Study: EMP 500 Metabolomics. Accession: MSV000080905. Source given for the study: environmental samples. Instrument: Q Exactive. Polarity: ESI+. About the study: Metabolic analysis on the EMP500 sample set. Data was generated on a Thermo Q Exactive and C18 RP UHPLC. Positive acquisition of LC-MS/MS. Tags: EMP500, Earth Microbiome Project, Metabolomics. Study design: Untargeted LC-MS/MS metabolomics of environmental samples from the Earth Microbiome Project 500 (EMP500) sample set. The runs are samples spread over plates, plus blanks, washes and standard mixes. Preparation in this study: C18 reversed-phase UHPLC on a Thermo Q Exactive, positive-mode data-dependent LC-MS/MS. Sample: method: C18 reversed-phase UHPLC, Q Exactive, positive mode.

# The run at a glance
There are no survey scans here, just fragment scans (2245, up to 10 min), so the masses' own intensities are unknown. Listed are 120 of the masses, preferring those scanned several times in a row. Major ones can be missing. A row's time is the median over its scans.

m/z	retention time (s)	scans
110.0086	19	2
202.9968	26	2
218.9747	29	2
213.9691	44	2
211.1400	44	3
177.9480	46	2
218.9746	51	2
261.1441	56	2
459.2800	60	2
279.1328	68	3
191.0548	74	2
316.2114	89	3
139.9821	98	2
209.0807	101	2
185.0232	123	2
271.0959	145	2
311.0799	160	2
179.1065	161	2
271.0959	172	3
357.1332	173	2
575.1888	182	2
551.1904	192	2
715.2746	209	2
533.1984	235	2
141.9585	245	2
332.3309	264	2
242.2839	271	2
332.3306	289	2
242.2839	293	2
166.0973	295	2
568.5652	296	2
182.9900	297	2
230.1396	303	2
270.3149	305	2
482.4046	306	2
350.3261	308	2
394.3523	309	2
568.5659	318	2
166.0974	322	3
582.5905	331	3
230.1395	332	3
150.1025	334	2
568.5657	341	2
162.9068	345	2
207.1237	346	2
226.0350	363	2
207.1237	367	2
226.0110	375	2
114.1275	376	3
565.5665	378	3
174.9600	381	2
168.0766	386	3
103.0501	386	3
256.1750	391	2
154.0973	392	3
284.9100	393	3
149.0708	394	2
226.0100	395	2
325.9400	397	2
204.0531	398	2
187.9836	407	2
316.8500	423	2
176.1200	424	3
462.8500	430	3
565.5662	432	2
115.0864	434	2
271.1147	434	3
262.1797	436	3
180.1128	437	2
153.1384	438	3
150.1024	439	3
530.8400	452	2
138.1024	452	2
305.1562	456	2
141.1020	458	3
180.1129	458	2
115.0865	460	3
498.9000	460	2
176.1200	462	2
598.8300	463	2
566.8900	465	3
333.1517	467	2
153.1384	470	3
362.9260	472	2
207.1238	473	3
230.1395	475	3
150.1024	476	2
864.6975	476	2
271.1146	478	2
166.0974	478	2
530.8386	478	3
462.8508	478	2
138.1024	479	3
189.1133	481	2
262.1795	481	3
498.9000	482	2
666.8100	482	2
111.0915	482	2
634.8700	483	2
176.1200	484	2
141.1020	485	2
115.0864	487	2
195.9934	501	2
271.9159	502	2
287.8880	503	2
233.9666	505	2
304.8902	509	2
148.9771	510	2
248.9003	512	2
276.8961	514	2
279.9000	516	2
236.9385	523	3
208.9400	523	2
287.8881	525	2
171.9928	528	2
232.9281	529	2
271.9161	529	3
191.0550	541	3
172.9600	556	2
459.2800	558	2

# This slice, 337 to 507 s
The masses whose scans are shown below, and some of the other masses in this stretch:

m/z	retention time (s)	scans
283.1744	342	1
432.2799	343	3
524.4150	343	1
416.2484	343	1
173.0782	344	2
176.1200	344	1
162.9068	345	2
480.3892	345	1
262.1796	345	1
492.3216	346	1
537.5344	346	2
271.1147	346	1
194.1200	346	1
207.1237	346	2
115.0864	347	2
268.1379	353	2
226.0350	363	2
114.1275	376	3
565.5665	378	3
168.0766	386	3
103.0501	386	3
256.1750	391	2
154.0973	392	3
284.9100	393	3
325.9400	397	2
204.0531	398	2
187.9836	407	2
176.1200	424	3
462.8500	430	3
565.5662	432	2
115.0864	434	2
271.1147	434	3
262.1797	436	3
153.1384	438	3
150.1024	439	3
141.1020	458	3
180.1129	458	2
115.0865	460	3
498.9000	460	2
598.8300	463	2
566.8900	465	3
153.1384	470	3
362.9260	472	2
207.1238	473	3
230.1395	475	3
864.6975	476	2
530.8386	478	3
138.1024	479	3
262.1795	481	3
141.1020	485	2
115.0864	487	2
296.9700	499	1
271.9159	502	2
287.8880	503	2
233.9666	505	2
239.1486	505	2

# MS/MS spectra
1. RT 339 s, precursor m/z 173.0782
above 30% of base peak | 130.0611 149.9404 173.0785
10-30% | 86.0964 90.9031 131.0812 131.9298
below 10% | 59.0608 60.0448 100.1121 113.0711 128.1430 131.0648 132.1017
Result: Small ions: 131.0812 C5H11N2O2+, 113.0711 C5H9N2O+.

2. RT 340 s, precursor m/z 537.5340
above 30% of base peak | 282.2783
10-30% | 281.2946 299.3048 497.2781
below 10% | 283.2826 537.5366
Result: Tentatively N-[2-(hexadecanoylamino)ethyl]hexadecanamide, CCCCCCCCCCCCCCCC(=O)NCCNC(=O)CCCCCCCCCCCCCCC or a related isomer (C34H68N2O2, [M+H]+).
Fragment ions:
281.2946: C18H37N2+
282.2783: C18H36NO+
299.3048: C18H39N2O+
537.5366: C34H69N2O2+ (precursor)

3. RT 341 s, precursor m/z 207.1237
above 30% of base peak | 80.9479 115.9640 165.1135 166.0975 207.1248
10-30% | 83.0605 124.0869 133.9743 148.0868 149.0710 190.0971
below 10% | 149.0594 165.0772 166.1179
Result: The ion is C10H15N4O+.
Fragment ions:
83.0605: C4H7N2+
124.0869: C6H10N3+
148.0868: C8H10N3+
149.0710: C8H9N2O+
165.1135: C8H13N4+
166.0975: C8H12N3O+
190.0971: C10H12N3O+
207.1248: C10H15N4O+ (precursor)

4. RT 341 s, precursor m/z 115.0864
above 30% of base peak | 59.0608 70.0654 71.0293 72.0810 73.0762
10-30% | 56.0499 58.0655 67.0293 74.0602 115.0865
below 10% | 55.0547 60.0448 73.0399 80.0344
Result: C5H11N2O+; most likely C5H10N2O as [M+H]+. No structure assigned.
Candidates for C5H10N2O [M+H]+, with the chance of each:
N-(1-aminopropylidene)acetamide, CCC(N)=NC(C)=O, p=0.06
N-ethanimidoyl-N-methylacetamide, CC(=N)N(C)C(C)=O, p=0.05
none of these, p=0.89
Fragment ions:
55.0547: C4H7+
56.0499: C3H6N+
58.0655: C3H8N+
59.0608: C2H7N2+
60.0448: C2H6NO+
67.0293: C3H3N2+
70.0654: C4H8N+
72.0810: C4H10N+
73.0399: C2H5N2O+
73.0762: C3H9N2+
74.0602: C3H8NO+
115.0865: C5H11N2O+ (precursor)

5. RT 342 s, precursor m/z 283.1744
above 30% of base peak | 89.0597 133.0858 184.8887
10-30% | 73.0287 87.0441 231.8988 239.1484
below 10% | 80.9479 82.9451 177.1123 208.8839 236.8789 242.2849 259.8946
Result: Tentatively Hexaethylene glycol, OCCOCCOCCOCCOCCOCCO (C12H26O7, [M+H]+).
Candidates for C12H26O7 [M+H]+, with the chance of each:
Hexaethylene glycol, OCCOCCOCCOCCOCCOCCO, p=0.59
none of these, p=0.41
Fragment ions:
73.0287: C3H5O2+
87.0441: C4H7O2+
89.0597: C4H9O2+
133.0858: C6H13O3+
177.1123: C8H17O4+
239.1484: C10H23O6+

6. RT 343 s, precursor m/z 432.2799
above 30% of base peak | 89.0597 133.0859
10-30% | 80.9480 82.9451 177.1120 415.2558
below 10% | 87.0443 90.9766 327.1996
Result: [M+NH4]+ of C18H38O10, probably Nonaethylene glycol, OCCOCCOCCOCCOCCOCCOCCOCCOCCO.
Candidates for C18H38O10 [M+NH4]+, with the chance of each:
Nonaethylene glycol, OCCOCCOCCOCCOCCOCCOCCOCCOCCO, p=0.85
none of these, p=0.15
Fragment ions:
89.0597: C4H9O2+ (piece *CCOCCO)
133.0859: C6H13O3+ (piece *CCOCCOCCO)
177.1120: C8H17O4+ (piece *CCOCCOCCOCCO)
327.1996: C14H31O8+ (piece *OCCOCCOCCOCCOCCOCCOCCO)
415.2558: C18H39O10+

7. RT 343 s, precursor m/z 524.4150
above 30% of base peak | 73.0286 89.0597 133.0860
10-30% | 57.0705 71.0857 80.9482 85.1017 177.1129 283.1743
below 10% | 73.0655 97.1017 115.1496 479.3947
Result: C27H58NO8+; most likely C27H54O8 as [M+NH4]+. No structure assigned.
Candidates for C27H54O8 [M+NH4]+, with the chance of each:
CCCCCCCCCCCCCCOCCOCCOCCOCCOCCOCCOC=O (in silico), p=0.14
none of these, p=0.86
Fragment ions:
57.0705: C4H9+
71.0857: C5H11+
73.0286: C3H5O2+
85.1017: C6H13+
97.1017: C7H13+
283.1743: C12H27O7+
479.3947: C26H55O7+

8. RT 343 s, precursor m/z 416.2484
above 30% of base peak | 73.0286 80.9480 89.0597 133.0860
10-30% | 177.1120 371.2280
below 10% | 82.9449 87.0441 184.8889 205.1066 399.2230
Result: C17H38NO10+; most likely C17H34O10 as [M+NH4]+. No structure assigned.
Candidates for C17H34O10 [M+NH4]+, with the chance of each:
O=COCCOCCOCCOCCOCCOCCOCCOCCO (in silico), p=0.21
none of these, p=0.79
Fragment ions:
73.0286: C3H5O2+
89.0597: C4H9O2+
133.0860: C6H13O3+
177.1120: C8H17O4+
371.2280: C16H35O9+
399.2230: C17H35O10+

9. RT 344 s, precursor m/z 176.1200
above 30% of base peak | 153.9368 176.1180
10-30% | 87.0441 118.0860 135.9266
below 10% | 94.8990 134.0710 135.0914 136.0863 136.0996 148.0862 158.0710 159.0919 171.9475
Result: Small ions: 159.0919 C10H11N2+.

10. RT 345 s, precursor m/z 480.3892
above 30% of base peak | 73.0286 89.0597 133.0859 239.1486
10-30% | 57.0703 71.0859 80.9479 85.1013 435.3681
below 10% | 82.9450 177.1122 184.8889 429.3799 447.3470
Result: C25H54NO7+; most likely C25H50O7 as [M+NH4]+. No structure assigned.
Candidates for C25H50O7 [M+NH4]+, with the chance of each:
CCCCCCCCCCCCCCOCCOCCOCCOCCOCCOC=O (in silico), p=0.11
CCCCCCCCCCCCCOCCOCCOCCOCCOCCOC(C)=O, p=0.05
none of these, p=0.84
Fragment ions:
57.0703: C4H9+
71.0859: C5H11+
73.0286: C3H5O2+
85.1013: C6H13+
239.1486: C10H23O6+
435.3681: C24H51O6+

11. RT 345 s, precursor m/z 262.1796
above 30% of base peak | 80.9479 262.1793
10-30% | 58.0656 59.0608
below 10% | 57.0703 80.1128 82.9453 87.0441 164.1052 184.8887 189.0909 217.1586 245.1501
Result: Tentative composition C16H24NO2+. This scan alone may not settle the call.

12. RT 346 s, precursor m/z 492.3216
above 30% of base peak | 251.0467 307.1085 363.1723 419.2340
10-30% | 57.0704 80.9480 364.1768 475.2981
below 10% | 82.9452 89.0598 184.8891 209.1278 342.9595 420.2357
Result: Tentatively bis(2,4-ditert-butylphenyl) hydrogen phosphate, CC(C)(C)c1ccc(OP(=O)(O)Oc2ccc(C(C)(C)C)cc2C(C)(C)C)c(C(C)(C)C)c1 (C28H43O4P, [M+NH4]+).
Candidates for C28H43O4P [M+NH4]+, with the chance of each:
bis(2,4-ditert-butylphenyl) hydrogen phosphate, CC(C)(C)c1ccc(OP(=O)(O)Oc2ccc(C(C)(C)C)cc2C(C)(C)C)c(C(C)(C)C)c1, p=0.63
bis(2,6-ditert-butylphenyl) hydrogen phosphate, CC(C)(C)c1cccc(C(C)(C)C)c1OP(=O)(O)Oc1c(C(C)(C)C)cccc1C(C)(C)C, p=0.04
bis(3,5-ditert-butylphenyl) hydrogen phosphate, CC(C)(C)c1cc(OP(=O)(O)Oc2cc(C(C)(C)C)cc(C(C)(C)C)c2)cc(C(C)(C)C)c1, p=0.03
none of these, p=0.30
Fragment ions:
57.0704: C4H9+
251.0467: C12H12O4P+
307.1085: C16H20O4P+
363.1723: C20H28O4P+
419.2340: C24H36O4P+
475.2981: C28H44O4P+

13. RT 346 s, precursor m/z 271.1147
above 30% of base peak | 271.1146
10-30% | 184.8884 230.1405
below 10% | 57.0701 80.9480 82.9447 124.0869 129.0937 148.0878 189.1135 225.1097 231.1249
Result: Reads as inorganic or metal-containing ion. This scan alone may not settle the call.

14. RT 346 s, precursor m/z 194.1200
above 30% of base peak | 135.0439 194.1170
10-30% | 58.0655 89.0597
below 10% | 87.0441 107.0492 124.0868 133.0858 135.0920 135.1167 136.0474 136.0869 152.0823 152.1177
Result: C11H16NO2+; most likely C11H15NO2 as [M+H]+. No structure assigned.
Fragment ions:
58.0655: C3H8N+
87.0441: C4H7O2+
107.0492: C7H7O+
135.0439: C8H7O2+
135.1167: C10H15+
194.1170: C11H16NO2+ (precursor)

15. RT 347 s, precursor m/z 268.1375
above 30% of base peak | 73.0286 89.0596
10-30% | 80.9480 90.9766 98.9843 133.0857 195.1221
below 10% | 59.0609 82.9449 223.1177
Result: C10H22NO7+; most likely C10H18O7 as [M+NH4]+. No structure assigned.
Candidates for C10H18O7 [M+NH4]+, with the chance of each:
2-[2-[2-(2-formyloxyethoxy)ethoxy]ethoxy]ethyl formate, O=COCCOCCOCCOCCOC=O, p=0.44
O=CC(=O)OCCOCCOCCOCCO (in silico), p=0.06
none of these, p=0.50
Fragment ions:
73.0286: C3H5O2+
89.0596: C4H9O2+
133.0857: C6H13O3+
195.1221: C8H19O5+
223.1177: C9H19O6+

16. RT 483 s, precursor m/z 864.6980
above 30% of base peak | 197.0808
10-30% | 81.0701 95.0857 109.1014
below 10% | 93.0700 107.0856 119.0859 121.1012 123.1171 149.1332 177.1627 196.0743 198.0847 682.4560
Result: Small ions: 109.1014 C8H13+, 95.0857 C7H11+, 81.0701 C6H9+.

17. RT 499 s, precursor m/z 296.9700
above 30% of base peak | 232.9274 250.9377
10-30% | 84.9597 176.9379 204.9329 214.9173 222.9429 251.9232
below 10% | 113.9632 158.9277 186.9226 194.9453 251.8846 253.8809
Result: Reads as inorganic or metal-containing ion.

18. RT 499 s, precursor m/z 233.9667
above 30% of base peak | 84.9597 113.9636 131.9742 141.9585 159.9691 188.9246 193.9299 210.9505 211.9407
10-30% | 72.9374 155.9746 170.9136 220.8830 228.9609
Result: Reads as inorganic or metal-containing ion.

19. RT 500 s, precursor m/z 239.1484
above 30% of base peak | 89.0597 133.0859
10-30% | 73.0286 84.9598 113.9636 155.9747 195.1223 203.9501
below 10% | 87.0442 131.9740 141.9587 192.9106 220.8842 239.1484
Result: Tentatively pentaethylene glycol, OCCOCCOCCOCCOCCO (C10H22O6, [M+H]+).
Candidates for C10H22O6 [M+H]+, with the chance of each:
pentaethylene glycol, OCCOCCOCCOCCOCCO, p=0.52
none of these, p=0.48
Fragment ions:
73.0286: C3H5O2+
87.0442: C4H7O2+
89.0597: C4H9O2+
133.0859: C6H13O3+
195.1223: C8H19O5+
239.1484: C10H23O6+ (precursor)

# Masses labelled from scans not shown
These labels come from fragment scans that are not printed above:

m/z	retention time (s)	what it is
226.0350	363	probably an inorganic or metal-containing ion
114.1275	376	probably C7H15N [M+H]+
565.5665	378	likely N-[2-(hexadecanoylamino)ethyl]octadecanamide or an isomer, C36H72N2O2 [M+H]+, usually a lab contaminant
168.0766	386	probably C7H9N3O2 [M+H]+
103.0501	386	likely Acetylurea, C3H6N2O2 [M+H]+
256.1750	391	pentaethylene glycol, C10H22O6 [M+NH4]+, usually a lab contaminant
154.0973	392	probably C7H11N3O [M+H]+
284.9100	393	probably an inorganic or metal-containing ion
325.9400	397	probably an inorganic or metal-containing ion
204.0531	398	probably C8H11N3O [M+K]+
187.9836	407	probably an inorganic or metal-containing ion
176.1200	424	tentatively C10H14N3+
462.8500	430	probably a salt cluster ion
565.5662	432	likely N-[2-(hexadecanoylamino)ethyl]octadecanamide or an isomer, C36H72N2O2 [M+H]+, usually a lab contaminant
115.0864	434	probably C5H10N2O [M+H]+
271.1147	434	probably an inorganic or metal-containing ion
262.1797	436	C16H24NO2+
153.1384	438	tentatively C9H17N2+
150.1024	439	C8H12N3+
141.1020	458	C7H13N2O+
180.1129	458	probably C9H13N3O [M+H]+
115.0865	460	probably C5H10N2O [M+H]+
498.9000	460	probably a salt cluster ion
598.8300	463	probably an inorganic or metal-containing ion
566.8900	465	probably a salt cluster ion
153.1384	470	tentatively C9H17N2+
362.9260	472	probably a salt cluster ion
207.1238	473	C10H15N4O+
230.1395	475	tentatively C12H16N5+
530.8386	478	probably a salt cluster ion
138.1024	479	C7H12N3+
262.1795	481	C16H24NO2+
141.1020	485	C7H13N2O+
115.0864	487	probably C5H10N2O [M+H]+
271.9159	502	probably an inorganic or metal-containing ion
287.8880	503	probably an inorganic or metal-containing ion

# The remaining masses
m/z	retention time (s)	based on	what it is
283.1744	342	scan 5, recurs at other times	tentatively Hexaethylene glycol, C12H26O7 [M+H]+, usually a lab contaminant (perhaps background, or a peak's tail)
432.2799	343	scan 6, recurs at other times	likely Nonaethylene glycol, C18H38O10 [M+NH4]+, usually a lab contaminant (perhaps background, or a peak's tail)
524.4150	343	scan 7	probably C27H54O8 [M+NH4]+
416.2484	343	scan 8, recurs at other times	probably C17H34O10 [M+NH4]+ (perhaps background, or a peak's tail)
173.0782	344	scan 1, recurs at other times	unknown (perhaps background, or a peak's tail)
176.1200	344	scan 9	unknown
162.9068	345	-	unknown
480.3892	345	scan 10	probably C25H50O7 [M+NH4]+
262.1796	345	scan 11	tentatively C16H24NO2+
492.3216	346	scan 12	tentatively bis(2,4-ditert-butylphenyl) hydrogen phosphate, C28H43O4P [M+NH4]+, usually a lab contaminant
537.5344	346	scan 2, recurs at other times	tentatively N-[2-(hexadecanoylamino)ethyl]hexadecanamide or an isomer, C34H68N2O2 [M+H]+, usually a lab contaminant (perhaps background, or a peak's tail)
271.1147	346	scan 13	probably an inorganic or metal-containing ion
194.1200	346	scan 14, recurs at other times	probably C11H15NO2 [M+H]+ (perhaps background, or a peak's tail)
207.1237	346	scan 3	C10H15N4O+
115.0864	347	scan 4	probably C5H10N2O [M+H]+
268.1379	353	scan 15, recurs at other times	probably C10H18O7 [M+NH4]+ (perhaps background, or a peak's tail)
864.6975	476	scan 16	unknown
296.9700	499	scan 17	probably an inorganic or metal-containing ion
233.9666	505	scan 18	probably an inorganic or metal-containing ion
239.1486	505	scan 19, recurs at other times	tentatively pentaethylene glycol, C10H22O6 [M+H]+, usually a lab contaminant (perhaps background, or a peak's tail)